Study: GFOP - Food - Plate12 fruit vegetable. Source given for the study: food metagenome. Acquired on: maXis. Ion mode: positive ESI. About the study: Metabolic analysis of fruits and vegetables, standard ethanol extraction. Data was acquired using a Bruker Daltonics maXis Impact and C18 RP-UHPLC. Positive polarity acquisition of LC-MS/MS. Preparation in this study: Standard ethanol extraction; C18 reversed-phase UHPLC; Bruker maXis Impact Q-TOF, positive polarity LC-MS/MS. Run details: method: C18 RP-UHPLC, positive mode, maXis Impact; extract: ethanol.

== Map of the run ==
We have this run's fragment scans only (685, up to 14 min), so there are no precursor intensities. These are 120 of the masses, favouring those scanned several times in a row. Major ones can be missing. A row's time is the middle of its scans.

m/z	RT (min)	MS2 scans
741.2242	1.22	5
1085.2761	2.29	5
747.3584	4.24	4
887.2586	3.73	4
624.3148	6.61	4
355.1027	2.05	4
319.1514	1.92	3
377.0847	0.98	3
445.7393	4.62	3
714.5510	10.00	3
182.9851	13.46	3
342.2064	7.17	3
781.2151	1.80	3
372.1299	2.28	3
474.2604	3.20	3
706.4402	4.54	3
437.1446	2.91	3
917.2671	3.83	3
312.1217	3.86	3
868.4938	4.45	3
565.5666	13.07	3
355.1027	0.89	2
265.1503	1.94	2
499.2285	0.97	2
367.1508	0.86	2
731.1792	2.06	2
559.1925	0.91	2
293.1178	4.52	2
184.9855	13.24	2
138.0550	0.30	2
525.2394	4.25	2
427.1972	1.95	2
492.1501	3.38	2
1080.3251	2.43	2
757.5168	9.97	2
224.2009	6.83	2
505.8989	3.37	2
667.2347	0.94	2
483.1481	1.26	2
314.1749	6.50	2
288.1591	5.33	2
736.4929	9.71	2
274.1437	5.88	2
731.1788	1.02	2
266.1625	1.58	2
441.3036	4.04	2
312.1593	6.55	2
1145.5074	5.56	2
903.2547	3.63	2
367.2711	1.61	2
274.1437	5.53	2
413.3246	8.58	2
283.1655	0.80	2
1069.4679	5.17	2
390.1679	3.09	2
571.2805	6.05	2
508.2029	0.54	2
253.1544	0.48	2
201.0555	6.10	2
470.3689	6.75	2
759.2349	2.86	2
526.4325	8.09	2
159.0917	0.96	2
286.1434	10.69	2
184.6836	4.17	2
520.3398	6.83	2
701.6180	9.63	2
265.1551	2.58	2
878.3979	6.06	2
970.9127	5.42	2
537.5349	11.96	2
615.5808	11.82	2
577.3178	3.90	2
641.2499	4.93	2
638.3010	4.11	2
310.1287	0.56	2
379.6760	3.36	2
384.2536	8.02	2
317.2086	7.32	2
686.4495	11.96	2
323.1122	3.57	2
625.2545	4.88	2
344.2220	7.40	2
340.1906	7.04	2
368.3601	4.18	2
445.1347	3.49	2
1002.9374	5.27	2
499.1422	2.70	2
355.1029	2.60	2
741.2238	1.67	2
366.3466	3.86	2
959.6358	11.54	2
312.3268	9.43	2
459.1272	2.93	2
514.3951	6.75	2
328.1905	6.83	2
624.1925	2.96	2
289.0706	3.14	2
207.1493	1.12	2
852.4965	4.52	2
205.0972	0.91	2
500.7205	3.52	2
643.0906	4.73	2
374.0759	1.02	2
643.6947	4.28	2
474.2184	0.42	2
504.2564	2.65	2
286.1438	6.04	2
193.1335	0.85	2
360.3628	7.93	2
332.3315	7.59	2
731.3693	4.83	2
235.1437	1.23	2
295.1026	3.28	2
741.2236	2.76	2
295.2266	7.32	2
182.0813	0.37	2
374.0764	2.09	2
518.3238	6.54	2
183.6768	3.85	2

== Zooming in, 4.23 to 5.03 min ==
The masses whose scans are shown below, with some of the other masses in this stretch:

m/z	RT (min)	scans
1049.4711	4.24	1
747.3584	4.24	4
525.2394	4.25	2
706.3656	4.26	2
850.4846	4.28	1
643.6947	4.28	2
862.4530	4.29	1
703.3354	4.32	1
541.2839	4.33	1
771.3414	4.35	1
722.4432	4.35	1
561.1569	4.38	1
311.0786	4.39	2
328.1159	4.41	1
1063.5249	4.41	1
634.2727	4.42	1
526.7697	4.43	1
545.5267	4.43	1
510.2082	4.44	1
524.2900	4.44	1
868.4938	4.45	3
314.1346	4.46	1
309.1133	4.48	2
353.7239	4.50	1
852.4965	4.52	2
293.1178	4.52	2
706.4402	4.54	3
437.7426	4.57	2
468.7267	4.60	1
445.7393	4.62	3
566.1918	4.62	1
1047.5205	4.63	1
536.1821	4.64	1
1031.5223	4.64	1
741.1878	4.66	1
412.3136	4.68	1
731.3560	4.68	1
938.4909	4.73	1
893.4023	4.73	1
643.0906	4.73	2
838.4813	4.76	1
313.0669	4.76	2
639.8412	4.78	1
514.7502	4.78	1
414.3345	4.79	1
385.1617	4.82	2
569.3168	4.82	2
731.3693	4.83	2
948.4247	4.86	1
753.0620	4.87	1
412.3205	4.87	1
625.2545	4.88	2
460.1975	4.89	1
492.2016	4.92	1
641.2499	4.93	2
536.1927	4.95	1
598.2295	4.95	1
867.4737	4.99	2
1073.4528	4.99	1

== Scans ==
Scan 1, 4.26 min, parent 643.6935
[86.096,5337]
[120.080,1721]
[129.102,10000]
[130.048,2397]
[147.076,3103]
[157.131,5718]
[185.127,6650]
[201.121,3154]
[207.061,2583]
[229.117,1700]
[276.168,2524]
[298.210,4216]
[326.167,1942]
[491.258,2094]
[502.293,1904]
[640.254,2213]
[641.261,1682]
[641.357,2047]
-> Small ions: 86.096 C5H12N+. Commonly read as 86.096 (leucine or isoleucine immonium), though other structures fit.

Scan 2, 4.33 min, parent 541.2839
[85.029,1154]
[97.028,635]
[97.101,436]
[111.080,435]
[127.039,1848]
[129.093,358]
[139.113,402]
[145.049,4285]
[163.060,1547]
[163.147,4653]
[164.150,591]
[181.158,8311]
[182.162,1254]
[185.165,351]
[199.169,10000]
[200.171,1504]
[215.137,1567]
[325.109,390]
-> Ion C24H45O13+, likely [M+H]+ of C24H44O13; structure open.
Assigned peaks: 199.169: C12H23O2+ | 181.158: C12H21O+ | 163.060: C6H11O5+ | 145.049: C6H9O4+ | 127.039: C6H7O3+ | 111.080: C7H11O+ | 97.101: C7H13+ | 97.028: C5H5O2+ | 85.029: C4H5O2+

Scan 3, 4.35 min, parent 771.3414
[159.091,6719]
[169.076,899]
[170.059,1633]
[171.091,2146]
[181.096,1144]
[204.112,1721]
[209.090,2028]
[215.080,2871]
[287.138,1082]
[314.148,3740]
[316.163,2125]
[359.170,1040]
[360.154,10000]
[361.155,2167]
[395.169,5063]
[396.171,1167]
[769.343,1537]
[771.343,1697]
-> Small ions: 159.091 C10H11N2+. Commonly read as 159.091 (tryptophan immonium), though other structures fit.

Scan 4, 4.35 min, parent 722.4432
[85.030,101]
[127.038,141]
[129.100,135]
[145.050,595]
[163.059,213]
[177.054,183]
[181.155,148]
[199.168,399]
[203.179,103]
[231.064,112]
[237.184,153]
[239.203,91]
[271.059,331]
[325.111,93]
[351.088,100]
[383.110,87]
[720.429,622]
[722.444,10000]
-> Small ions: 145.050 C6H9O4+.

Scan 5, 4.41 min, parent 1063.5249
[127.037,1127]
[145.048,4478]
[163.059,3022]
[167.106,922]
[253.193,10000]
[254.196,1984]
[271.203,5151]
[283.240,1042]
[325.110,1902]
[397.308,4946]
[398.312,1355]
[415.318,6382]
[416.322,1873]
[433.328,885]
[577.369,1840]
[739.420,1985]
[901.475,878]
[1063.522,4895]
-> Losses from the precursor: C12H20O10 to 739.420.

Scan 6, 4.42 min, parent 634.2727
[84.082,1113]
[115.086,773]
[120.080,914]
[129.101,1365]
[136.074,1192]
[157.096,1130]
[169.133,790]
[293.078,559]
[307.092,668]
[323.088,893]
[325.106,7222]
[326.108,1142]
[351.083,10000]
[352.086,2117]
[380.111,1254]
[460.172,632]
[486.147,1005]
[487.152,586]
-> Small ions: 120.080 C8H10N+, 115.086 C5H11N2O+.

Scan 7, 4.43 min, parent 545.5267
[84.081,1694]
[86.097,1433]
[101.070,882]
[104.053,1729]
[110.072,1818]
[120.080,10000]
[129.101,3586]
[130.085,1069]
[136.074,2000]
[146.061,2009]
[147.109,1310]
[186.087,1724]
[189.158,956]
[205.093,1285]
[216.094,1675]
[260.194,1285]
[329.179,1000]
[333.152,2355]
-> Small ions: 84.081 C5H10N+. Commonly read as 84.081 (lysine or pipecolate immonium), though other structures fit.

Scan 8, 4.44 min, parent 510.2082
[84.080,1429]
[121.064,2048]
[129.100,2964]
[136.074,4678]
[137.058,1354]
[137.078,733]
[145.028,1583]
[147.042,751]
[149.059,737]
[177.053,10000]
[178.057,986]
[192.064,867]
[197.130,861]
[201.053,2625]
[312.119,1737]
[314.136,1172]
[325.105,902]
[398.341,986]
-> Small ions: 84.080 C5H10N+.

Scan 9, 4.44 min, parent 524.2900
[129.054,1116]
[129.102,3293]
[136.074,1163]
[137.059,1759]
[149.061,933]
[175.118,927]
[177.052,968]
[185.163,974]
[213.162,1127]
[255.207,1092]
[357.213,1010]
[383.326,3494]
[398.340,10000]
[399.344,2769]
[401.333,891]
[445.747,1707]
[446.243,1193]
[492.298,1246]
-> Losses from the precursor: C6H6 to 446.243. Small ions: 129.102 C6H13N2O+.

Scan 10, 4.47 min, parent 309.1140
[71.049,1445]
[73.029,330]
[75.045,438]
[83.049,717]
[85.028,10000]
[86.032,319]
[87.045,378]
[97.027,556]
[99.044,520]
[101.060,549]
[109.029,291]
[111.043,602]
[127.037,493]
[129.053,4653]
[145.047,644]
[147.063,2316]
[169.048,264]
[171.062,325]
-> Small ions: 101.060 C5H9O2+, 85.028 C4H5O2+, 83.049 C5H7O+, 71.049 C4H7O+.

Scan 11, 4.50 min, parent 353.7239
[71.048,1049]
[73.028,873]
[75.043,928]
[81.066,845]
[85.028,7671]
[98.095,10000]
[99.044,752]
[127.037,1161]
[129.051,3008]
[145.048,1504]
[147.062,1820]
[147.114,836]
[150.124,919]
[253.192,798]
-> Small ions: 150.124 C5H16N3O2+, 99.044 C5H7O2+, 75.043 C3H7O2+.

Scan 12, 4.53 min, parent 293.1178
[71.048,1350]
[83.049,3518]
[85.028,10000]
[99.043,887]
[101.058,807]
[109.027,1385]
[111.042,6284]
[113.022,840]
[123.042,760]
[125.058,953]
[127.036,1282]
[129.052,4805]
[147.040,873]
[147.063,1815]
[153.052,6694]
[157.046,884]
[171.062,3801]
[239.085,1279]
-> Losses from the precursor: 3 H2O to 239.085.

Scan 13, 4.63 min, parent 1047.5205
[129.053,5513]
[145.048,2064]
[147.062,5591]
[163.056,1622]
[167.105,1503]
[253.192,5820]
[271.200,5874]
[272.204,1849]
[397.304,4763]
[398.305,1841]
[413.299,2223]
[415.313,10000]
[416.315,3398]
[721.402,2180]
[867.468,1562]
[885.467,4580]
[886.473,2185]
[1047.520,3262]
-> Losses from the precursor: C6H10O5 to 885.467.

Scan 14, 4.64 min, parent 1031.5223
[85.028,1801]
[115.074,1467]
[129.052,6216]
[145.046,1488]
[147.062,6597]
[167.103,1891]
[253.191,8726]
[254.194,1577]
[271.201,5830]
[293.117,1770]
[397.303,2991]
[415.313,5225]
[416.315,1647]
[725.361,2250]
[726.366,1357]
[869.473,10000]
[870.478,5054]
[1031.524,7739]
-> Losses from the precursor: C6H10O5 to 869.473. Small ions: 85.028 C4H5O2+.

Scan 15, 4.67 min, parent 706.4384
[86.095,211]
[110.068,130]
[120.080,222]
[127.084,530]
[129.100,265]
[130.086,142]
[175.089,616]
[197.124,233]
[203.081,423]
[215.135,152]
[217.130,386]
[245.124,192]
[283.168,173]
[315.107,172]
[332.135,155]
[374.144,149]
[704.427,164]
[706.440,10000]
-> Small ions: 130.086 C6H12NO2+.

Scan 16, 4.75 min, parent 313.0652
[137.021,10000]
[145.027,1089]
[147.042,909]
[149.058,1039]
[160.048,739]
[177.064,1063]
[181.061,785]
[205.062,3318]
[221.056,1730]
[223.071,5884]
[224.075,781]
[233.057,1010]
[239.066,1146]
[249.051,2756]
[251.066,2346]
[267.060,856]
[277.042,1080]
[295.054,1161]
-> Losses from the precursor: H2O to 295.054, C2H2O3 to 239.066.

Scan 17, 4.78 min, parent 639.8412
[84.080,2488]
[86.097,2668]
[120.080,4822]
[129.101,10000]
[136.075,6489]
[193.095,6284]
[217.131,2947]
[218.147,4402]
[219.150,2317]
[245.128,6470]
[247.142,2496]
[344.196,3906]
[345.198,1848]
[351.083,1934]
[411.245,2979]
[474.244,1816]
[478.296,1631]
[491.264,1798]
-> Small ions: 120.080 C8H10N+, 84.080 C5H10N+. Commonly read as 120.080 (phenylalanine immonium), 84.080 (lysine or pipecolate immonium), though other structures fit.

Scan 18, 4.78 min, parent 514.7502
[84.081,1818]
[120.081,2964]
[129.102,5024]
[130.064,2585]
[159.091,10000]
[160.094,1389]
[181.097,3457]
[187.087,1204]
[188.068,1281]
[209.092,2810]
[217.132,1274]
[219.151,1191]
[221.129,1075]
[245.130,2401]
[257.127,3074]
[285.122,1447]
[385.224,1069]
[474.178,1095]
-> Small ions: 159.091 C10H11N2+, 120.081 C8H10N+, 84.081 C5H10N+. Commonly read as 159.091 (tryptophan immonium), 120.081 (phenylalanine immonium), 84.081 (lysine or pipecolate immonium), though other structures fit.

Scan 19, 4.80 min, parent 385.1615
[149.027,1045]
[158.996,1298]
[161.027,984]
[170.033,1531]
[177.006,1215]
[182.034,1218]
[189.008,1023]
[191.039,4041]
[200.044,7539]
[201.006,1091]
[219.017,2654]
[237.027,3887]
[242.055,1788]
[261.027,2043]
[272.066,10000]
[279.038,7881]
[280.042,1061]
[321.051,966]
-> Tentative composition C20H26NaO6+. This ion alone may not settle the call. Some main peaks are unassigned, so the spectrum may be mixed.

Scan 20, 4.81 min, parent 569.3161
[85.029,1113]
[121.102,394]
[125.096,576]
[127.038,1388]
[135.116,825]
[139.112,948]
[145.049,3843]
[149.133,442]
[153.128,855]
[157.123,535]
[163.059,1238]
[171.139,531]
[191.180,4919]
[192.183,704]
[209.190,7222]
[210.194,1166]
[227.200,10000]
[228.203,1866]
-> Ion formula C26H49O13+; adduct and structure open.
Assigned peaks: 227.200: C14H27O2+ | 209.190: C14H25O+ | 191.180: C14H23+ | 171.139: C10H19O2+ | 163.059: C6H11O5+ | 157.123: C9H17O2+ | 153.128: C10H17O+ | 149.133: C11H17+ | 145.049: C6H9O4+ | 139.112: C9H15O+ | 135.116: C10H15+ | 127.038: C6H7O3+ | 125.096: C8H13O+ | 85.029: C4H5O2+

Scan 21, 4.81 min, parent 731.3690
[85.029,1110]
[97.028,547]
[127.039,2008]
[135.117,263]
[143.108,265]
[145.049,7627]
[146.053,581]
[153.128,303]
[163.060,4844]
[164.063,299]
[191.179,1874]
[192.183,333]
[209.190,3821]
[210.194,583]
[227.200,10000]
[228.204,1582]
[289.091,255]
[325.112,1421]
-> Ion formula C32H59O18+; adduct and structure open.
Assigned peaks: 325.112: C12H21O10+ | 227.200: C14H27O2+ | 209.190: C14H25O+ | 191.179: C14H23+ | 163.060: C6H11O5+ | 145.049: C6H9O4+ | 127.039: C6H7O3+ | 97.028: C5H5O2+ | 85.029: C4H5O2+

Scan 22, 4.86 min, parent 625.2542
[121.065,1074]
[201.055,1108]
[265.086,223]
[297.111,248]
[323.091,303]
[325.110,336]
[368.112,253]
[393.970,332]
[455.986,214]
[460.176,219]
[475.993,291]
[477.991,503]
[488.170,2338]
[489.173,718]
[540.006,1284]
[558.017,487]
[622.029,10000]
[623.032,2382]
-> Tentative composition C36H37N2O8+. Some main peaks are unassigned, so the spectrum may be mixed.

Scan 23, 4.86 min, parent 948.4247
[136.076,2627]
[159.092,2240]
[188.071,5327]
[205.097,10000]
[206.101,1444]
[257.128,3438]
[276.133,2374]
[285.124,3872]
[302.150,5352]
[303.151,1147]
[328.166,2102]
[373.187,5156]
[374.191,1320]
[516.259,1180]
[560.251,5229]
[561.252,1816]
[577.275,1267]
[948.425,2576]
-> Tentative composition C49H58N9O11+.
Assigned peaks: 948.425: C49H58N9O11+ (precursor) | 328.166: C18H22N3O3+ | 303.151: C8H23N4O8+ | 302.150: C16H20N3O3+ | 285.124: C16H17N2O3+ | 257.128: C15H17N2O2+ | 205.097: C11H13N2O2+ | 188.071: C11H10NO2+ | 159.092: C10H11N2+ | 136.076: C8H10NO+

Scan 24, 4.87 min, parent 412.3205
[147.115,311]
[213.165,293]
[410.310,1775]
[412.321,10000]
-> Tentative composition C27H42NO2+.

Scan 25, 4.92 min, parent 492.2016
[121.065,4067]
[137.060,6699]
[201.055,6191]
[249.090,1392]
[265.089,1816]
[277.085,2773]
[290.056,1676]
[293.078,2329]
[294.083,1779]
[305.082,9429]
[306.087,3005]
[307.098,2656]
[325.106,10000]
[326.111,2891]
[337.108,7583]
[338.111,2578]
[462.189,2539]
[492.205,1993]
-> Tentatively COc1cc(C2Oc3c(OC)cc(C=CC(=O)NCCc4ccc(O)cc4)cc3C2CO)ccc1O (C28H29NO7, [M+H]+). Class: 2-arylbenzofuran flavonoids.
Assigned peaks: 492.205: C28H30NO7+ (precursor) | 462.189: C27H28NO6+ (CH2O lost) | 337.108: C20H17O5+ (C8H13NO2 lost) | 325.106: C19H17O5+ (C9H13NO2 lost) | 305.082: C19H13O4+ (C9H17NO3 lost) | 265.089: C20H11N+• | 249.090: C17H13O2+ | 201.055: C12H9O3+ | 137.060: C8H9O2+ | 121.065: C8H9O+
Candidates for C28H29NO7 [M+H]+, with the chance of each: COc1cc(C2Oc3c(OC)cc(C=CC(=O)NCCc4ccc(O)cc4)cc3C2CO)ccc1O (52%) | other (48%)

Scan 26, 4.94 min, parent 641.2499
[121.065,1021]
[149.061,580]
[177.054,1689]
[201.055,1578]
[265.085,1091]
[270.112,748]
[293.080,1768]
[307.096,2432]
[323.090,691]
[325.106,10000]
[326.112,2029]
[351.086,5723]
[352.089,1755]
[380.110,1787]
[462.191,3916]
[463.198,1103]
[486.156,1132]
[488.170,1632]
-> Ion C36H37N2O9+, likely [M+H]+ of C36H36N2O9; structure open. Class: 2-arylbenzofuran flavonoids.
Assigned peaks: 488.170: C28H26NO7+ (C8H11NO2 lost) | 486.156: C28H24NO7+ (C8H13NO2 lost) | 462.191: C27H28NO6+ (C9H9NO3 lost) | 380.110: C18H20O9+• | 351.086: C20H15O6+ | 325.106: C19H17O5+ | 307.096: C19H15O4+ | 293.080: C18H13O4+ | 270.112: C16H16NO3+ | 201.055: C12H9O3+ | 177.054: C10H9O3+ | 149.061: C9H9O2+ | 121.065: C8H9O+
Candidates for C36H36N2O9 [M+H]+, with the chance of each: COc1cc(C2Oc3c(OC)cc(C=CC(=O)NCCc4ccc(O)cc4)cc3C2C(=O)NCC(O)c2ccc(O)cc2)ccc1O (in silico) (15%) | other (85%)

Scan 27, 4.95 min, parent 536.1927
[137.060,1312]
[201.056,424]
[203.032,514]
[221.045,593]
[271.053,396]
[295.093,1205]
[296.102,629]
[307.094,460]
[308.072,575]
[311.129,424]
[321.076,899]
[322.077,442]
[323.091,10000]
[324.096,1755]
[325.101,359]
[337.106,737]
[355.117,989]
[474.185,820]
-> Tentative composition C29H30NO9+.
Assigned peaks: 355.117: C20H19O6+ (C9H11NO3 lost) | 337.106: C20H17O5+ (C9H13NO4 lost) | 323.091: C19H15O5+ | 321.076: C19H13O5+ | 311.129: C19H19O4+ | 221.045: C11H9O5+ | 137.060: C8H9O2+

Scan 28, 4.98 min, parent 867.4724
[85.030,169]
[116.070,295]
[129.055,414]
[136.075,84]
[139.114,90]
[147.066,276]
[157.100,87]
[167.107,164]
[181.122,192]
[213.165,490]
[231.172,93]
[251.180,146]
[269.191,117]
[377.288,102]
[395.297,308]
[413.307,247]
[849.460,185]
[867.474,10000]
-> Losses from the precursor: H2O to 849.460. Small ions: 129.055 C6H9O3+, 116.070 C5H10NO2+.

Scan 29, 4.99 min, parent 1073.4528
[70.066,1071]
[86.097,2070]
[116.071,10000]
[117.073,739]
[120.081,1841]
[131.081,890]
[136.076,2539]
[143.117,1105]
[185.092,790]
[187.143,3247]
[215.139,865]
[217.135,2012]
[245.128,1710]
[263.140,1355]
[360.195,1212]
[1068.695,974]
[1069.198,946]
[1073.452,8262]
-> Small ions: 136.076 C8H10NO+, 120.081 C8H10N+, 116.071 C5H10NO2+. Commonly read as 136.076 (tyrosine immonium), 120.081 (phenylalanine immonium), though other structures fit.

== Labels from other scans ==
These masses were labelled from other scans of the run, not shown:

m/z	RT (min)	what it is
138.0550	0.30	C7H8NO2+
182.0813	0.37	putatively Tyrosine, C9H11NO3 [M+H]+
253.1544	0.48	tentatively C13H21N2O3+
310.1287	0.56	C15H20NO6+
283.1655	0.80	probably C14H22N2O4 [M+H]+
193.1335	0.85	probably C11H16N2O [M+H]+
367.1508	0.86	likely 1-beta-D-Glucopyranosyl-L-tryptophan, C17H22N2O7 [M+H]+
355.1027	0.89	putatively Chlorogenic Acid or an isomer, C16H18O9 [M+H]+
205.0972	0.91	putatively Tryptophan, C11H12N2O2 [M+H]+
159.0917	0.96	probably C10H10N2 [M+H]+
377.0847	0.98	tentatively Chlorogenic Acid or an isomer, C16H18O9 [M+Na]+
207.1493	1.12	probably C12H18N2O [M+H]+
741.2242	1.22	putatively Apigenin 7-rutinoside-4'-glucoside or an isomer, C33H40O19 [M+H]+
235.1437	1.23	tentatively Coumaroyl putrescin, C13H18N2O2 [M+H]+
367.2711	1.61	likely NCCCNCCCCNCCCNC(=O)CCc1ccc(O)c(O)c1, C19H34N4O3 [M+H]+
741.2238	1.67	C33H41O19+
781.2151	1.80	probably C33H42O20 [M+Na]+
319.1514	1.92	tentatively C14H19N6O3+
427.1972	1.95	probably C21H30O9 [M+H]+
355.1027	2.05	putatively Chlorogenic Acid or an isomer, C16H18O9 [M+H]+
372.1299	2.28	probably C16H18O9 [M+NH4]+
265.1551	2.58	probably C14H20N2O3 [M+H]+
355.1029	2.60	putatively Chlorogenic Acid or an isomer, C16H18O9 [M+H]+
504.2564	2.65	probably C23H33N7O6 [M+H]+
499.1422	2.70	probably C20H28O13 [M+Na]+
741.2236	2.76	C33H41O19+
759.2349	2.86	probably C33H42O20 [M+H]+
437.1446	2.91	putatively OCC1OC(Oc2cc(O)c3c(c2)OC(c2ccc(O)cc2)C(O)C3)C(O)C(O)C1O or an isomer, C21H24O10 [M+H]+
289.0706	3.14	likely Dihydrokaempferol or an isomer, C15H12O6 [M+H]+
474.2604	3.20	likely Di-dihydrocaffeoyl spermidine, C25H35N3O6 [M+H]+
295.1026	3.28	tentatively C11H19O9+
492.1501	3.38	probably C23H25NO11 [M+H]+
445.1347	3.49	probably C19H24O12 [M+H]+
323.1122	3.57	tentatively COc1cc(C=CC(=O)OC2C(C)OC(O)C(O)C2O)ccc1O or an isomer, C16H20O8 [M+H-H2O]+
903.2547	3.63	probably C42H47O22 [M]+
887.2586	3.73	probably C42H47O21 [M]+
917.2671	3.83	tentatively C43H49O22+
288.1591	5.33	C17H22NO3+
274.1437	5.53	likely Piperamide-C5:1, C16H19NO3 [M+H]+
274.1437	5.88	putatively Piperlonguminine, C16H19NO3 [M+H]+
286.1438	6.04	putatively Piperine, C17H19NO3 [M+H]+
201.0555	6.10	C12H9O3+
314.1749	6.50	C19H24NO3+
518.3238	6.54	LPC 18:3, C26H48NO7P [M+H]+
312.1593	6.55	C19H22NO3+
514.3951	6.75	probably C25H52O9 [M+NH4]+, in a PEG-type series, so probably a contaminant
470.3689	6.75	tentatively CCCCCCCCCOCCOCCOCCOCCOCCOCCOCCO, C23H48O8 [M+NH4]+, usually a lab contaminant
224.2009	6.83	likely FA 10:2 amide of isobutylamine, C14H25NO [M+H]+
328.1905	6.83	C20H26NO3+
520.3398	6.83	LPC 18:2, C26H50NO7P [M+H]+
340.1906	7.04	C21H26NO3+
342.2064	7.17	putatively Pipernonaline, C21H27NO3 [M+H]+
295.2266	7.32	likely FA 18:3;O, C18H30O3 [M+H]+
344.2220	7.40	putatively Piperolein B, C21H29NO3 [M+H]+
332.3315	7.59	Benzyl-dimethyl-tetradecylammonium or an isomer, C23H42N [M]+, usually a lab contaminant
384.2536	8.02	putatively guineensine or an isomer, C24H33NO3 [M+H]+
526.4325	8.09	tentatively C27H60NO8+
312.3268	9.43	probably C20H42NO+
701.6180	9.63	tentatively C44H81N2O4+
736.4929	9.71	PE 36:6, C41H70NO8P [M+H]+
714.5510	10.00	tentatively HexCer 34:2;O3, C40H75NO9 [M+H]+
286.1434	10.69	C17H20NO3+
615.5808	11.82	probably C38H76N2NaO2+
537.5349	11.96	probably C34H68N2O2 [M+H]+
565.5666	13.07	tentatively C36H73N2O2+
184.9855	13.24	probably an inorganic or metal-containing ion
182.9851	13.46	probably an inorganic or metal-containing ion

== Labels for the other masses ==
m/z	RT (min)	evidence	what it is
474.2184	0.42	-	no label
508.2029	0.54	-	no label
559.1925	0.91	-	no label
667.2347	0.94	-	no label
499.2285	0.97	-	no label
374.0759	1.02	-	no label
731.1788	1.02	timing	probably [2M+Na]+ of the molecule that gives 377.0847 (tentatively Chlorogenic Acid or an isomer)
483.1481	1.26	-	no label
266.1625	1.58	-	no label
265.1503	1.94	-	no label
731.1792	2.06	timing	probably [2M+Na]+ of the molecule that gives 355.1027 (putatively Chlorogenic Acid or an isomer)
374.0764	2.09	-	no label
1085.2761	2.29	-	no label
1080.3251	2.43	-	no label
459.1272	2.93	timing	probably [M+Na]+ of the molecule that gives 437.1446 (C21H24O10)
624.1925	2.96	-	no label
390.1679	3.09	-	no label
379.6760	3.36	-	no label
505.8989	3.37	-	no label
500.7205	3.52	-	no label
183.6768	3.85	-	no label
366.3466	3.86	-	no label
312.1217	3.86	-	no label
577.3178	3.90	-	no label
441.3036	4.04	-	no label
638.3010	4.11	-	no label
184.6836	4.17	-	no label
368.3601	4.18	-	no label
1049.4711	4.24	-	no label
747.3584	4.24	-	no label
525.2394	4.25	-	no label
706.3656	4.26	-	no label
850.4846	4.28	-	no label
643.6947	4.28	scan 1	no label
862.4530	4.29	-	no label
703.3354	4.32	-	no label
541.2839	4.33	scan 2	probably C24H44O13 [M+H]+
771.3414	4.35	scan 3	no label
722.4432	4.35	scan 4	no label
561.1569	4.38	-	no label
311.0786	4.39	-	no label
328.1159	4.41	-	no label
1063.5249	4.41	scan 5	no label
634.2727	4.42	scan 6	no label
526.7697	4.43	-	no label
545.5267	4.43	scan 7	no label
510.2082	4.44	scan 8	no label
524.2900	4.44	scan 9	no label
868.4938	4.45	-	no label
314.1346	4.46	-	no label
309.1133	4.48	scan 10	no label
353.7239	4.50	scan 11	no label
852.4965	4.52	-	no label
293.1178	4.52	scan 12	no label
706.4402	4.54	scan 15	no label
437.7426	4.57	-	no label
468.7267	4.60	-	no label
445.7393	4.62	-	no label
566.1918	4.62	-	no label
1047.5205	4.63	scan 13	no label
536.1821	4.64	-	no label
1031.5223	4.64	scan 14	no label
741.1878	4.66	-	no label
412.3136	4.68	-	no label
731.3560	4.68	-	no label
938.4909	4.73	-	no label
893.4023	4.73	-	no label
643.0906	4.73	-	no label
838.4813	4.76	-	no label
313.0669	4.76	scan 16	no label
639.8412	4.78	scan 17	no label
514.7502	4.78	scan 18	no label
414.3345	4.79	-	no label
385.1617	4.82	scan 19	tentatively C20H26NaO6+ (the spectrum may be mixed)
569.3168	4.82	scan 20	C26H49O13+
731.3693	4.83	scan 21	C32H59O18+
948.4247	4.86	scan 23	tentatively C49H58N9O11+
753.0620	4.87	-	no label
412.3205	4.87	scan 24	tentatively C27H42NO2+
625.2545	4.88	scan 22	tentatively C36H37N2O8+ (the spectrum may be mixed)
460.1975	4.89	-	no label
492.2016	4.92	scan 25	tentatively COc1cc(C2Oc3c(OC)cc(C=CC(=O)NCCc4ccc(O)cc4)cc3C2CO)ccc1O, C28H29NO7 [M+H]+
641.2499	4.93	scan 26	probably C36H36N2O9 [M+H]+
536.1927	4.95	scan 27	tentatively C29H30NO9+
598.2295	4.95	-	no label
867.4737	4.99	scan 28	no label
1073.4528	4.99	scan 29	no label
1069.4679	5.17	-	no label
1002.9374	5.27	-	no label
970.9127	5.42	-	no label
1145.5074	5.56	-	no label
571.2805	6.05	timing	probably [2M+H]+ of the molecule that gives 286.1438 (putatively Piperine)
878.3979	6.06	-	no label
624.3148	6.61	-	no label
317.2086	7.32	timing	probably [M+Na]+ of the molecule that gives 295.2266 (likely FA 18:3;O)
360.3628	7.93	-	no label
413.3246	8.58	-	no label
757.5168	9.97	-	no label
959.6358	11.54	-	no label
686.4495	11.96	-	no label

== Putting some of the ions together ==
- At 0.98 min, 2 masses probably come from one molecule, tentatively Chlorogenic Acid or an isomer (C16H18O9): 377.0847 [M+Na]+ and 731.1788 [2M+Na]+.
- At 2.05 min, 2 masses probably come from one molecule, putatively Chlorogenic Acid or an isomer (C16H18O9): 355.1027 [M+H]+ and 731.1792 [2M+Na]+.
- At 2.91 min, 2 masses probably come from one molecule, putatively OCC1OC(Oc2cc(O)c3c(c2)OC(c2ccc(O)cc2)C(O)C3)C(O)C(O)C1O or an isomer (C21H24O10): 437.1446 [M+H]+ and 459.1272 [M+Na]+.
- At 6.04 min, 2 masses probably come from one molecule, putatively Piperine (C17H19NO3): 286.1438 [M+H]+ and 571.2805 [2M+H]+.
- At 7.32 min, 2 masses probably come from one molecule, likely FA 18:3;O (C18H30O3): 295.2266 [M+H]+ and 317.2086 [M+Na]+.